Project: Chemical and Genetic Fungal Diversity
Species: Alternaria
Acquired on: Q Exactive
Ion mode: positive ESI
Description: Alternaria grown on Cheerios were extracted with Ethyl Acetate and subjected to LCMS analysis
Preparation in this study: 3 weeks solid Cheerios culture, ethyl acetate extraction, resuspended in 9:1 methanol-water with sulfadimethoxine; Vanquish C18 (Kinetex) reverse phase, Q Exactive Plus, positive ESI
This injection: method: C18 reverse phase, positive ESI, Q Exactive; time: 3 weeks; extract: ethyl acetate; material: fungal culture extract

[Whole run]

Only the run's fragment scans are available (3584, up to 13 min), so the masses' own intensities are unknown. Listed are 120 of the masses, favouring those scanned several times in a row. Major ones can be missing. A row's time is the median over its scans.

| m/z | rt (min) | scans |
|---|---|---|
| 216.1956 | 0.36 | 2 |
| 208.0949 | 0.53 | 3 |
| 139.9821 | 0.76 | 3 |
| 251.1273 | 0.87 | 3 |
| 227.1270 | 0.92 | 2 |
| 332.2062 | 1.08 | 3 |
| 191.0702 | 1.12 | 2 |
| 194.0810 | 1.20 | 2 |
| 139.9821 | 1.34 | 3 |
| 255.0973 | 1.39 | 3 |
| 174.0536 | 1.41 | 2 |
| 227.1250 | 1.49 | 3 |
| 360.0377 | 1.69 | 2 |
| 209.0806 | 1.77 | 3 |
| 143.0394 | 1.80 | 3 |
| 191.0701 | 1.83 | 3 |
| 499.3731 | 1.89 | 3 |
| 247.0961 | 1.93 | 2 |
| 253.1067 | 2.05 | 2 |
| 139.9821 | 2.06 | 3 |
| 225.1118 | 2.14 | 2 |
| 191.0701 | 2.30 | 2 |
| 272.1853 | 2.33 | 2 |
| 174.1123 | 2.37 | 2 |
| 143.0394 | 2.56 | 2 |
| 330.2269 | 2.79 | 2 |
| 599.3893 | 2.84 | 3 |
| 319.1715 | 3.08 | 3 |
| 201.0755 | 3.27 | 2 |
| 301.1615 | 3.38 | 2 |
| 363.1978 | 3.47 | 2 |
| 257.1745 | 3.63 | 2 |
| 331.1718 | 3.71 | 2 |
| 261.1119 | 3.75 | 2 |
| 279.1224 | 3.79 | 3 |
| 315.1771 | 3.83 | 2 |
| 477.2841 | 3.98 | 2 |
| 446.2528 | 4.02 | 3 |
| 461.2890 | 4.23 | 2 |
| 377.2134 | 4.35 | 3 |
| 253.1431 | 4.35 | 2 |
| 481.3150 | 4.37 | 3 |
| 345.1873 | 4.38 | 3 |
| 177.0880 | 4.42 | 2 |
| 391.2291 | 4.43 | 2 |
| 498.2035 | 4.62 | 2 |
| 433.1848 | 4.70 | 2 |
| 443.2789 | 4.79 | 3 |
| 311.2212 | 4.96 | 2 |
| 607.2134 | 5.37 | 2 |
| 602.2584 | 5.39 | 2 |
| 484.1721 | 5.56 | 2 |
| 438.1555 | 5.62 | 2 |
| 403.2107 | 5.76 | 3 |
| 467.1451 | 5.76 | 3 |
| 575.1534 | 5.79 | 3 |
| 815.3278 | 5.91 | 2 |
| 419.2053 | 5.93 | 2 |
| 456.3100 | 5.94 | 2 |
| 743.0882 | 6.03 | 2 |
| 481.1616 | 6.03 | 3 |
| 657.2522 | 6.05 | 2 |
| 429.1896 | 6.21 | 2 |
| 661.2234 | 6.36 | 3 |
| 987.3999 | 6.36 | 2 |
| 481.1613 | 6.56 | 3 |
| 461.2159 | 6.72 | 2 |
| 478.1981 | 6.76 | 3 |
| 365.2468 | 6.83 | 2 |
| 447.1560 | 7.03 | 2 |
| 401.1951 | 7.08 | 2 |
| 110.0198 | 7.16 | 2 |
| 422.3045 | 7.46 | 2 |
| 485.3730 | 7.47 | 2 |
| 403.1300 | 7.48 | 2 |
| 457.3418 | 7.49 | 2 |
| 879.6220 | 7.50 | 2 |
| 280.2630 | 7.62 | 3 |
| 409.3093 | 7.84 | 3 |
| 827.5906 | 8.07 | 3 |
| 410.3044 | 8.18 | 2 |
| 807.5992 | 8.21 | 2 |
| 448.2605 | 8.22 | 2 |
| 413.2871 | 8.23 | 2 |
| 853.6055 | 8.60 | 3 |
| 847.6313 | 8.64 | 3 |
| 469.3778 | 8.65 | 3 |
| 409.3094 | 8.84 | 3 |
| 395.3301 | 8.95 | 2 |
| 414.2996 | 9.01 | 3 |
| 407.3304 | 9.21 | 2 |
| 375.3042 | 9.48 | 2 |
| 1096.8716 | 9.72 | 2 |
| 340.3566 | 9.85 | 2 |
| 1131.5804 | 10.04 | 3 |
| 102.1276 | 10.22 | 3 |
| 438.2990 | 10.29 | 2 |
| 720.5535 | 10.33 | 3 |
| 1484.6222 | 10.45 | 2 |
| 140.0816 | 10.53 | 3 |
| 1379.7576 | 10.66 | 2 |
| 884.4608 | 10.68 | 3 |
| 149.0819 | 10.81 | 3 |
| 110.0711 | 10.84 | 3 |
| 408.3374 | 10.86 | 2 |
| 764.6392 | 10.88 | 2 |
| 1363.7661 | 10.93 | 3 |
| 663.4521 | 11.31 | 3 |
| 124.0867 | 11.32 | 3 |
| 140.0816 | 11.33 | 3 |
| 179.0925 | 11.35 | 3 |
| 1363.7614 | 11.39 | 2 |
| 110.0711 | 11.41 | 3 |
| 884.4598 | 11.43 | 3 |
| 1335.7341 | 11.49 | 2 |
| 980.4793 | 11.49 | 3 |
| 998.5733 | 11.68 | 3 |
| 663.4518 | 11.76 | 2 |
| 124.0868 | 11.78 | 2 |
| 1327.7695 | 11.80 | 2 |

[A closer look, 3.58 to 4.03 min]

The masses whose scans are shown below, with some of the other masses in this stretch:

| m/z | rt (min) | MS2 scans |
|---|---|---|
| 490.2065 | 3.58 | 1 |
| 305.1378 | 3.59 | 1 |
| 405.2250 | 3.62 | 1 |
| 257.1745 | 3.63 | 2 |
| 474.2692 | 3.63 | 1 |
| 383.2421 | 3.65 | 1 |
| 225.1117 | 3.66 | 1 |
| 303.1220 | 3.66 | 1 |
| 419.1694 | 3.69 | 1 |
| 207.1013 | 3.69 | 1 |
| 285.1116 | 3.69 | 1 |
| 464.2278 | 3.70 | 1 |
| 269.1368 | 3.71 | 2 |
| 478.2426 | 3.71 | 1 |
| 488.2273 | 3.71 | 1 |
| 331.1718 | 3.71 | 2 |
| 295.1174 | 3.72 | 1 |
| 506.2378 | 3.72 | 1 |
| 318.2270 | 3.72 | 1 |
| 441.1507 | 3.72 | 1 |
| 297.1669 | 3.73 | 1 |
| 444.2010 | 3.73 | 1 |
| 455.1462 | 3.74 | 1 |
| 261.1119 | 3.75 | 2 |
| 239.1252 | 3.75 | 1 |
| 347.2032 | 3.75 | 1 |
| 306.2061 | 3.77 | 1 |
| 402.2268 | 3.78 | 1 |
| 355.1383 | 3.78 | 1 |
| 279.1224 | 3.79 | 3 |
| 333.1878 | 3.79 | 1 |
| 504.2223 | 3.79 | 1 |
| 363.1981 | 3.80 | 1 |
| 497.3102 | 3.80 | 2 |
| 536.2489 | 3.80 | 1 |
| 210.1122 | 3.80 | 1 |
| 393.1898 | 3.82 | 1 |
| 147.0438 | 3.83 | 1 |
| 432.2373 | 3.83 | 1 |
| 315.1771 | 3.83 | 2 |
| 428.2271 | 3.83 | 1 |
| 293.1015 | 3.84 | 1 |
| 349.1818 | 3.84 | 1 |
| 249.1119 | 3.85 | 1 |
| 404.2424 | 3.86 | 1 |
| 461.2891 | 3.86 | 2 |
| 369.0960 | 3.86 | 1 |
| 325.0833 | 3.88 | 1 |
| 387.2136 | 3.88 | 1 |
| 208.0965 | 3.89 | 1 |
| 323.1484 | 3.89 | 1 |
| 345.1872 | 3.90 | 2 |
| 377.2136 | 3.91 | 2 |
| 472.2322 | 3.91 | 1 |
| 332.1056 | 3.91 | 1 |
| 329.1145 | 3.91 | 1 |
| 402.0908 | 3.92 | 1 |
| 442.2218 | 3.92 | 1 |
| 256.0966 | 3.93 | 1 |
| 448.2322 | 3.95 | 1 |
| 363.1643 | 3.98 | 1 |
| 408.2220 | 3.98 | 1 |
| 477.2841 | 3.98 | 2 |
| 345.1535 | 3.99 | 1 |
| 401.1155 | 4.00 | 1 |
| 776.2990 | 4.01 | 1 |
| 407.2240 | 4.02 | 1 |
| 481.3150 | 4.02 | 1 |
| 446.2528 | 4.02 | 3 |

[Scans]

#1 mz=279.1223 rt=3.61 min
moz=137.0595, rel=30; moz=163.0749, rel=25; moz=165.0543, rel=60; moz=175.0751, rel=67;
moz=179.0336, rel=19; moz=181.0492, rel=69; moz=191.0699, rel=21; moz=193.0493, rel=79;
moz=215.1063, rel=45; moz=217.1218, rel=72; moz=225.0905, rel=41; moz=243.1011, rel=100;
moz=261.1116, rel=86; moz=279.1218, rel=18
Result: C15H19O5+; most likely C15H18O5 as [M+H]+. No structure assigned. Estimated probability 0.96.

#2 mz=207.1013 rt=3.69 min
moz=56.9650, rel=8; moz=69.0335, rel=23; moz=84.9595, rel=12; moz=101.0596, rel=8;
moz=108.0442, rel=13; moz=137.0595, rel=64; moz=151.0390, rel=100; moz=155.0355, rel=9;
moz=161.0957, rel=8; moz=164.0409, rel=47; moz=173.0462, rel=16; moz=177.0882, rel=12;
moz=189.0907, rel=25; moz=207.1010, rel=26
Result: C12H15O3+; most likely C12H14O3 as [M+H]+. No structure assigned. Estimated probability 0.95.

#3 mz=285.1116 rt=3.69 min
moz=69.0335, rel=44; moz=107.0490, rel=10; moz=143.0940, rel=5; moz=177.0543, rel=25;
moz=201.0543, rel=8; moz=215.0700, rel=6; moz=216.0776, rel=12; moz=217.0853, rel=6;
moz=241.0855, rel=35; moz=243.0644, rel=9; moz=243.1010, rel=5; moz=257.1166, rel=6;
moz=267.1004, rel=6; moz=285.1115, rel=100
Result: The ion is C17H17O4+. Estimated probability 1.00.

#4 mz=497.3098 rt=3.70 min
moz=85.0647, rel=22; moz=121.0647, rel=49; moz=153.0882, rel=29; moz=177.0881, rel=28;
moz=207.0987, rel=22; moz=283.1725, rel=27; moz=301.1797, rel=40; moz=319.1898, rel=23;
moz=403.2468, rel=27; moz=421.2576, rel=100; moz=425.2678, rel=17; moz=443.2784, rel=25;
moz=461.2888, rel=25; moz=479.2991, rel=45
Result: The ion is C27H45O8+. Estimated probability 0.95.
Candidates for C27H44O8 [M+H]+, with the chance of each:
CC(C)(O)C(O)CC(O)C(C)(O)C1CCC2(O)C3=CC(=O)C4CC(O)C(O)CC4(C)C3CCC12C 0.10
20,26-dihydroxyecdysone, CC(O)(CO)CCC(O)C(C)(O)C1CCC2(O)C3=CC(=O)C4CC(O)C(O)CC4(C)C3CCC12C 0.08
not listed 0.82

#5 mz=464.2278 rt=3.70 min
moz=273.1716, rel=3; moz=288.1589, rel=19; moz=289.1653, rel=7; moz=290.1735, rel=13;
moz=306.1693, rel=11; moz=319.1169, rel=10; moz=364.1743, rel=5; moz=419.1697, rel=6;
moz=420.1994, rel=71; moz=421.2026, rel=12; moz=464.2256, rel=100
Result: Ion formula probably C24H34NO8+. This scan alone may not settle the call. Estimated probability 0.68.

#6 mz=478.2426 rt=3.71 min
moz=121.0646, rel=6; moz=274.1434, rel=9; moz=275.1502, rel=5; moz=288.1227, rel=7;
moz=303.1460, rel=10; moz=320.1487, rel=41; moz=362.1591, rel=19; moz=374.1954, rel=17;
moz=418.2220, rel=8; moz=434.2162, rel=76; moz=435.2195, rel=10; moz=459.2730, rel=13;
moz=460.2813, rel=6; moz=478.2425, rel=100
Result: Losses from the precursor: C2H4O2 to 418.2220. Fragments with one fitting formula: 121.0646 C8H9O+. Candidate ion formulas, none certain: C25H36NO8+ 0.57. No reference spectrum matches.

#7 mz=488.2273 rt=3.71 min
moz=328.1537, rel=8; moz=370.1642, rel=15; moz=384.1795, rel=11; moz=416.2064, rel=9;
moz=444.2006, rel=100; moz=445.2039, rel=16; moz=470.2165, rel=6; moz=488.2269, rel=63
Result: Ion formula probably C26H34NO8+. Estimated probability 0.81.

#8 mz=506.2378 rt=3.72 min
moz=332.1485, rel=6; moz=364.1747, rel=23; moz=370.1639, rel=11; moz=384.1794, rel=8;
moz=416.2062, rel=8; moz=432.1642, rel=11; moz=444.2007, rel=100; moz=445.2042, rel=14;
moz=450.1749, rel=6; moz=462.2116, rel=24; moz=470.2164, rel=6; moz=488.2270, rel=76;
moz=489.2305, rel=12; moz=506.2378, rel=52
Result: The ion is C26H36NO9+. Estimated probability 1.00.

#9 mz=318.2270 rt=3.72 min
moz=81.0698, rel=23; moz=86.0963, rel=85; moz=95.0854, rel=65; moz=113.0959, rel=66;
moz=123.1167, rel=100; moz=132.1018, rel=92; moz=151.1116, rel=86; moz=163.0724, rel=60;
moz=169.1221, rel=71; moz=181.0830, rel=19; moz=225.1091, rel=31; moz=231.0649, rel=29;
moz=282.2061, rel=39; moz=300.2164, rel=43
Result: C16H32NO5+; most likely C16H31NO5 as [M+H]+. No structure assigned. Estimated probability 0.99.

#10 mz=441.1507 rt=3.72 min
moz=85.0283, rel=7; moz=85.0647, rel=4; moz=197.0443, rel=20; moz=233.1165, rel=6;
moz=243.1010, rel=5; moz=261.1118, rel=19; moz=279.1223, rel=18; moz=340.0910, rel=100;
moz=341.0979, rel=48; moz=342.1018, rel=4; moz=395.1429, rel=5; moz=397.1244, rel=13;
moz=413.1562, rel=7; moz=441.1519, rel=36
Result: C22H26NaO8+; most likely C22H26O8 as [M+Na]+. No structure assigned. Estimated probability 0.90.

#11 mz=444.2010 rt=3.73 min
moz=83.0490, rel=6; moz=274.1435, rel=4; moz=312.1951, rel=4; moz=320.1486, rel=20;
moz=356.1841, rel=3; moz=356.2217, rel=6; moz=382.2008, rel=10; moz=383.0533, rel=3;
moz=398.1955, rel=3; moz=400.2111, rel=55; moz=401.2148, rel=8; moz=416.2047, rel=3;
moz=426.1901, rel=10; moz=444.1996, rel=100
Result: The ion is C24H30NO7+. Estimated probability 0.97.

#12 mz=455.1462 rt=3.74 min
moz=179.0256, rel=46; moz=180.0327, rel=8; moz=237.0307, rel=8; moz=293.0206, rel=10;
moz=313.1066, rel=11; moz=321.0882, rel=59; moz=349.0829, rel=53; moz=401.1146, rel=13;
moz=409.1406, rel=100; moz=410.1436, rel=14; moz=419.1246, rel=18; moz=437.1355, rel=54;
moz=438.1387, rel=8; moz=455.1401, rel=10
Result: Losses from the precursor: H2O to 437.1355, 2 H2O to 419.1246, CH2O2 to 409.1406, 3 H2O to 401.1146. Ion formula probably C23H28KO7+. This ion alone may not settle the call. Estimated probability 0.53.

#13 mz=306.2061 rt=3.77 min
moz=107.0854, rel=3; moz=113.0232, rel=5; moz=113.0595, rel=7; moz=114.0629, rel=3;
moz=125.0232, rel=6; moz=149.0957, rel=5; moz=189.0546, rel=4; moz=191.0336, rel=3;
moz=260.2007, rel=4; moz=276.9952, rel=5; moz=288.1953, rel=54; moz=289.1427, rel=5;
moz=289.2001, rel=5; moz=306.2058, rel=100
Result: The ion is C18H28NO3+. Estimated probability 0.99.

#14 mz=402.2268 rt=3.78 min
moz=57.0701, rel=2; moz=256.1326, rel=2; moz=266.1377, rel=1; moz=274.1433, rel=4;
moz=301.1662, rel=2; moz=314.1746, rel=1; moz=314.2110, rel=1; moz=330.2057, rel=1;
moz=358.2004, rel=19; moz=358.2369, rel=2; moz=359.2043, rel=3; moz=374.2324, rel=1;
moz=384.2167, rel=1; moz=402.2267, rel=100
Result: The ion is C23H32NO5+. Estimated probability 0.98.

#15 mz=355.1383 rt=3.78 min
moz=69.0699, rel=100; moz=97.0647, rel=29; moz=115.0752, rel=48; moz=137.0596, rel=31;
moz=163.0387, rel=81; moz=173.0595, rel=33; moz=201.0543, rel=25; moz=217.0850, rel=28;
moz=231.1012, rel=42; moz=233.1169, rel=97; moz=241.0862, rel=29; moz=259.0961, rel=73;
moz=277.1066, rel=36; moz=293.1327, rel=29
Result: C17H23O8+; most likely C17H22O8 as [M+H]+. No structure assigned. Estimated probability 0.91.
Candidates for C17H22O8 [M+H]+, with the chance of each:
CC(=O)OCC1=C2C(=CC3(C)CCC(O)(O3)C(C)(O)CC2O)OC1=O 0.15
not listed 0.85

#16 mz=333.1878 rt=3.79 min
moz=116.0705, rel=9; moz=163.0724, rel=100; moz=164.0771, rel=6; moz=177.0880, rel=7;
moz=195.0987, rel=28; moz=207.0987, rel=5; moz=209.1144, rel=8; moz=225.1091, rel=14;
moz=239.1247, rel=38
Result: C12H25N6O5+; most likely C12H24N6O5 as [M+H]+. No structure assigned. Estimated probability 0.95.
Candidates for C12H24N6O5 [M+H]+, with the chance of each:
COCN(COC)c1nc(NCO)nc(N(COC)COC)n1 0.47
COCNc1nc(N(CO)COC)nc(N(COC)COC)n1 0.30
not listed 0.23

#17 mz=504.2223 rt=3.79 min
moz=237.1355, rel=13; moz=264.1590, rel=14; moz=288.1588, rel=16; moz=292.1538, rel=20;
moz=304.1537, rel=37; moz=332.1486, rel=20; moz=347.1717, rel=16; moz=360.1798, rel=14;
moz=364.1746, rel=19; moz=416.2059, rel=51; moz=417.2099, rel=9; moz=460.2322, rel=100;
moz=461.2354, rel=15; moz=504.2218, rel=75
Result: Ion formula probably C26H34NO9+. Estimated probability 0.65.

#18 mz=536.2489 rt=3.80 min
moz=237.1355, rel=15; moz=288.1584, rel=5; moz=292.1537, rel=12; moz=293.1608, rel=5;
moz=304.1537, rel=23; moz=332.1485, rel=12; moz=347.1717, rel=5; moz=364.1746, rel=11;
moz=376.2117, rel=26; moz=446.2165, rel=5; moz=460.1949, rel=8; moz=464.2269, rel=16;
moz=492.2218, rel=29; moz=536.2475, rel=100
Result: Candidate ion formulas, none certain: C27H38NO10+ 0.85; C28H42NO5S2+ 0.14. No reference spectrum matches.

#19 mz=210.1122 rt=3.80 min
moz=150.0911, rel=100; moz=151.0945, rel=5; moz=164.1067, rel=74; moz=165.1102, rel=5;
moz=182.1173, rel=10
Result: The ion is C11H16NO3+. Estimated probability 1.00.

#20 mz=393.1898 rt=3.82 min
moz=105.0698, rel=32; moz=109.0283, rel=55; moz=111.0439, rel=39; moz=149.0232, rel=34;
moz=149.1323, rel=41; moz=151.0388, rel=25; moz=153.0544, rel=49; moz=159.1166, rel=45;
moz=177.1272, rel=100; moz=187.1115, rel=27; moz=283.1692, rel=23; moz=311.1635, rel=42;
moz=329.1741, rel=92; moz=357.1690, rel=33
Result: C21H29O7+; most likely C21H28O7 as [M+H]+. No structure assigned. Estimated probability 0.83.

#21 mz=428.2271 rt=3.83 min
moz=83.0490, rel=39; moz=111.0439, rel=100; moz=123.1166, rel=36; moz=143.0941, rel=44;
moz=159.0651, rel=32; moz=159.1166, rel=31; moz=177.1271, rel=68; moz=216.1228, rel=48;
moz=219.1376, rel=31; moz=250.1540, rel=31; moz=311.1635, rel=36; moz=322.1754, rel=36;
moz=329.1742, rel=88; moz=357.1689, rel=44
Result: The ion is C21H34NO8+. Estimated probability 0.99.

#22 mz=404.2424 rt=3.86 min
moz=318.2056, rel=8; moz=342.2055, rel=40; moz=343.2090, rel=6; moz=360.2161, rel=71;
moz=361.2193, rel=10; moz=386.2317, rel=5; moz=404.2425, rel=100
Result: C23H34NO5+; most likely C23H33NO5 as [M+H]+. No structure assigned. Estimated probability 0.86.

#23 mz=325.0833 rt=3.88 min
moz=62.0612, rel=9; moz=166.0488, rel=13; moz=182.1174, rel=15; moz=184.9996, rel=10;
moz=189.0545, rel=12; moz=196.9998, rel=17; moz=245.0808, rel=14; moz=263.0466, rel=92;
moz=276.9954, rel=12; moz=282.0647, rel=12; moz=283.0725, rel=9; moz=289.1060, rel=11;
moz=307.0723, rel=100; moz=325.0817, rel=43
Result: Losses from the precursor: H2O to 307.0723, HCl to 289.1060. Ion formula probably C16H18ClO5+. Estimated probability 0.65.

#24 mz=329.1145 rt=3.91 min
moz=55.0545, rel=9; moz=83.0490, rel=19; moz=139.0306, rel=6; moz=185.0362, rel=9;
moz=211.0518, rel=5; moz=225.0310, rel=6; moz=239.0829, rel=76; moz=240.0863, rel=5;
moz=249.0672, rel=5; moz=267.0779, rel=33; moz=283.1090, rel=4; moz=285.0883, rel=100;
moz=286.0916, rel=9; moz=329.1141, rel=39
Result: Reads as metal adduct ion. Estimated probability 0.58.

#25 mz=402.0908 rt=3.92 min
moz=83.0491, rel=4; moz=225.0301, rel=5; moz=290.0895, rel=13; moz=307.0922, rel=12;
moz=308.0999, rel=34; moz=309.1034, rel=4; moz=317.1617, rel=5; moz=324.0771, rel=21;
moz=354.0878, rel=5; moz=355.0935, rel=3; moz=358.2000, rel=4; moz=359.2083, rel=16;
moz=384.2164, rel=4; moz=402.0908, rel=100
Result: Losses from the precursor: CH4S to 354.0878. Fragments with one fitting formula: 83.0491 C5H7O+. No formula scored well. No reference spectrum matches.

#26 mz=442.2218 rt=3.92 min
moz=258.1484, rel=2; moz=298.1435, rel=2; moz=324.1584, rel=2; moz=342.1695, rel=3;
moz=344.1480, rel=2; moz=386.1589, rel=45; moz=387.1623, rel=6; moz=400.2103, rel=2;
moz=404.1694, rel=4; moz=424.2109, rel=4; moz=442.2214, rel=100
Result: The ion is C25H32NO6+. Estimated probability 0.98.

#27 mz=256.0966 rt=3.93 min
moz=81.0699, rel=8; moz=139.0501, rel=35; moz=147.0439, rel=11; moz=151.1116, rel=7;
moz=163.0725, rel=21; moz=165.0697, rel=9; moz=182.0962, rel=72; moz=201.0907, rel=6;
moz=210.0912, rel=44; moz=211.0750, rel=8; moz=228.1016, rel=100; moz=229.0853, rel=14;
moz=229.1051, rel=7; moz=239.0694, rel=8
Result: The ion is C15H14NO3+. Estimated probability 0.99.

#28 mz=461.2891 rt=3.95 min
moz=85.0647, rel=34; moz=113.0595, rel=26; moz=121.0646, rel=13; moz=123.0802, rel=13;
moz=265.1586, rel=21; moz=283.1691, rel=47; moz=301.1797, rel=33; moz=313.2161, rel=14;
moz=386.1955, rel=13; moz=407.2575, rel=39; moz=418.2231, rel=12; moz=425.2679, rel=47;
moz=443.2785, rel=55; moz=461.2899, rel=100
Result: The ion is C27H41O6+. Estimated probability 1.00.

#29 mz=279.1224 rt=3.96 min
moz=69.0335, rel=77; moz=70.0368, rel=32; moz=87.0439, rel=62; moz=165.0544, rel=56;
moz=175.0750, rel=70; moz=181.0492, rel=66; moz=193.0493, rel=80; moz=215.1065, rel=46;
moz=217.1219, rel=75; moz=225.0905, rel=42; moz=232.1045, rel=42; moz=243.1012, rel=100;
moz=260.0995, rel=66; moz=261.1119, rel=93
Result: C15H19O5+; most likely C15H18O5 as [M+H]+. No structure assigned. Estimated probability 0.92.

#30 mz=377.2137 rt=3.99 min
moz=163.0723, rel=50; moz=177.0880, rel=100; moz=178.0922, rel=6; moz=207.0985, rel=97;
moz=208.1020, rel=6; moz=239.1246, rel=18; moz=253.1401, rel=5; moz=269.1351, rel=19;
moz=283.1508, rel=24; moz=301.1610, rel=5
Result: [M+H]+ of C14H28N6O6; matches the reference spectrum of COCN(CO)c1nc(N(COC)COC)nc(N(COC)COC)n1.

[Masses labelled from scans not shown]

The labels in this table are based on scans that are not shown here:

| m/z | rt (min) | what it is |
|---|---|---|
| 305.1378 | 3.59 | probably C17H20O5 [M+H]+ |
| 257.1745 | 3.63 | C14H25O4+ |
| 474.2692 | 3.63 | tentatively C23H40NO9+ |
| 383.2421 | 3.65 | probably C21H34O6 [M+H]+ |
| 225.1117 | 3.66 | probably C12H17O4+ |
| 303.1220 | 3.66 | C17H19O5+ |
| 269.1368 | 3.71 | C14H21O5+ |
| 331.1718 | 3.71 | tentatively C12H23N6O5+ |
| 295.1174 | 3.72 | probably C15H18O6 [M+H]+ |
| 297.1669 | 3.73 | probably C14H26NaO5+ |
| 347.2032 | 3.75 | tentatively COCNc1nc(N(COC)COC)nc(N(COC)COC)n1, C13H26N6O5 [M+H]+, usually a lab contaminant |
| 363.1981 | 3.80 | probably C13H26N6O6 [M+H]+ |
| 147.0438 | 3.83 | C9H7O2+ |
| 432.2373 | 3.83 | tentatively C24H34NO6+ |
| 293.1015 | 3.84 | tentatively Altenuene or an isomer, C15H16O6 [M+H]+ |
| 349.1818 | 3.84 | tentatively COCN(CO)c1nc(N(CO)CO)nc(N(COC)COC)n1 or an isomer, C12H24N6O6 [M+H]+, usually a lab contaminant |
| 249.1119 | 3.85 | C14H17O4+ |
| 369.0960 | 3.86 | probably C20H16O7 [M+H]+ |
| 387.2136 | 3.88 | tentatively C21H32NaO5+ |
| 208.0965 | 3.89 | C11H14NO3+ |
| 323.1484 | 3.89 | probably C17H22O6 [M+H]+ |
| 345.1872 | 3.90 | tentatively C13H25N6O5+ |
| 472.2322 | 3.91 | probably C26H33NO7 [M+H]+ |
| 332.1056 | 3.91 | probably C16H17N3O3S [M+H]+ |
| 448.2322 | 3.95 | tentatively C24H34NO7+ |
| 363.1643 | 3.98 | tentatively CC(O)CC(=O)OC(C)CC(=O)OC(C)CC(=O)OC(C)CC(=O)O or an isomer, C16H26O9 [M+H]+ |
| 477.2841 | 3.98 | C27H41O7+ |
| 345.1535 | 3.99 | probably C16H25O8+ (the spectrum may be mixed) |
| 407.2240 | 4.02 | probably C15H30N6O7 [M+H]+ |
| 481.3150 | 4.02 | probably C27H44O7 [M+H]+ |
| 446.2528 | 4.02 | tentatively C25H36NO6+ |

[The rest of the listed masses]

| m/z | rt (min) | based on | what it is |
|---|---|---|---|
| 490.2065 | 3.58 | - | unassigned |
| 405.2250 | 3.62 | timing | probably [M+Na]+ of the molecule that gives 383.2421 (C21H34O6) |
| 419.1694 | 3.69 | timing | probably [M+H]+ of the molecule that gives 441.1507 (C22H26O8) |
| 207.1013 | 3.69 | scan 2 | probably C12H14O3 [M+H]+ |
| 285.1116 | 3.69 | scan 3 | C17H17O4+ |
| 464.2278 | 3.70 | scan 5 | tentatively C24H34NO8+ |
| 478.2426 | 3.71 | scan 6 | unassigned |
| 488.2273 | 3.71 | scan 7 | tentatively C26H34NO8+ |
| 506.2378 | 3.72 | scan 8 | C26H36NO9+ |
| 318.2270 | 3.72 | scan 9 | probably C16H31NO5 [M+H]+ |
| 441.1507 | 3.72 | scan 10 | probably C22H26O8 [M+Na]+ |
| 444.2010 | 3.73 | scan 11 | C24H30NO7+ |
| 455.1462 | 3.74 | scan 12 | tentatively C23H28KO7+ |
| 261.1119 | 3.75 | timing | probably [M+H-H2O]+ of the molecule that gives 279.1224 (C15H18O5) |
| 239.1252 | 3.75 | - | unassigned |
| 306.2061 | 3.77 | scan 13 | C18H28NO3+ |
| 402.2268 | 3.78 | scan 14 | C23H32NO5+ |
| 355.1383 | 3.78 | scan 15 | probably C17H22O8 [M+H]+ |
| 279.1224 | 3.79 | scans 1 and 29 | probably C15H18O5 [M+H]+ |
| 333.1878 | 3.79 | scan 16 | probably C12H24N6O5 [M+H]+ |
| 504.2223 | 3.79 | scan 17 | tentatively C26H34NO9+ |
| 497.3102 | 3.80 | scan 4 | C27H45O8+ |
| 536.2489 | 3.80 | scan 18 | unassigned |
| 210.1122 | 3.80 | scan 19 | C11H16NO3+ |
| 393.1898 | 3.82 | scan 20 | probably C21H28O7 [M+H]+ |
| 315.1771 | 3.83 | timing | probably [M+H-H2O]+ of the molecule that gives 333.1878 (C12H24N6O5) |
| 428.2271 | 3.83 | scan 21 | C21H34NO8+ |
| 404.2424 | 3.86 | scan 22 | probably C23H33NO5 [M+H]+ |
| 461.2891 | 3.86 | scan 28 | C27H41O6+ |
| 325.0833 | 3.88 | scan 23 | tentatively C16H18ClO5+ |
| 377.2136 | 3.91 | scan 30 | putatively COCN(CO)c1nc(N(COC)COC)nc(N(COC)COC)n1, C14H28N6O6 [M+H]+, usually a lab contaminant |
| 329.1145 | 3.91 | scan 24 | probably a metal adduct ion |
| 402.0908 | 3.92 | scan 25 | unassigned |
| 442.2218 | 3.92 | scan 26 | C25H32NO6+ |
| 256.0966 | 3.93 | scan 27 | C15H14NO3+ |
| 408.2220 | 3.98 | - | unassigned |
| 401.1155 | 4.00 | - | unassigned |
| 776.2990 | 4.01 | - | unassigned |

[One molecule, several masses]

- At 3.65 min, 2 masses probably come from one molecule, C21H34O6: 383.2421 [M+H]+ and 405.2250 [M+Na]+.
- At 3.72 min, 2 masses probably come from one molecule, C22H26O8: 441.1507 [M+Na]+ and 419.1694 [M+H]+.
- At 3.79 min, 2 masses probably come from one molecule, C15H18O5: 279.1224 [M+H]+ and 261.1119 [M+H-H2O]+.
- At 3.79 min, 2 masses probably come from one molecule, C12H24N6O5: 333.1878 [M+H]+ and 315.1771 [M+H-H2O]+.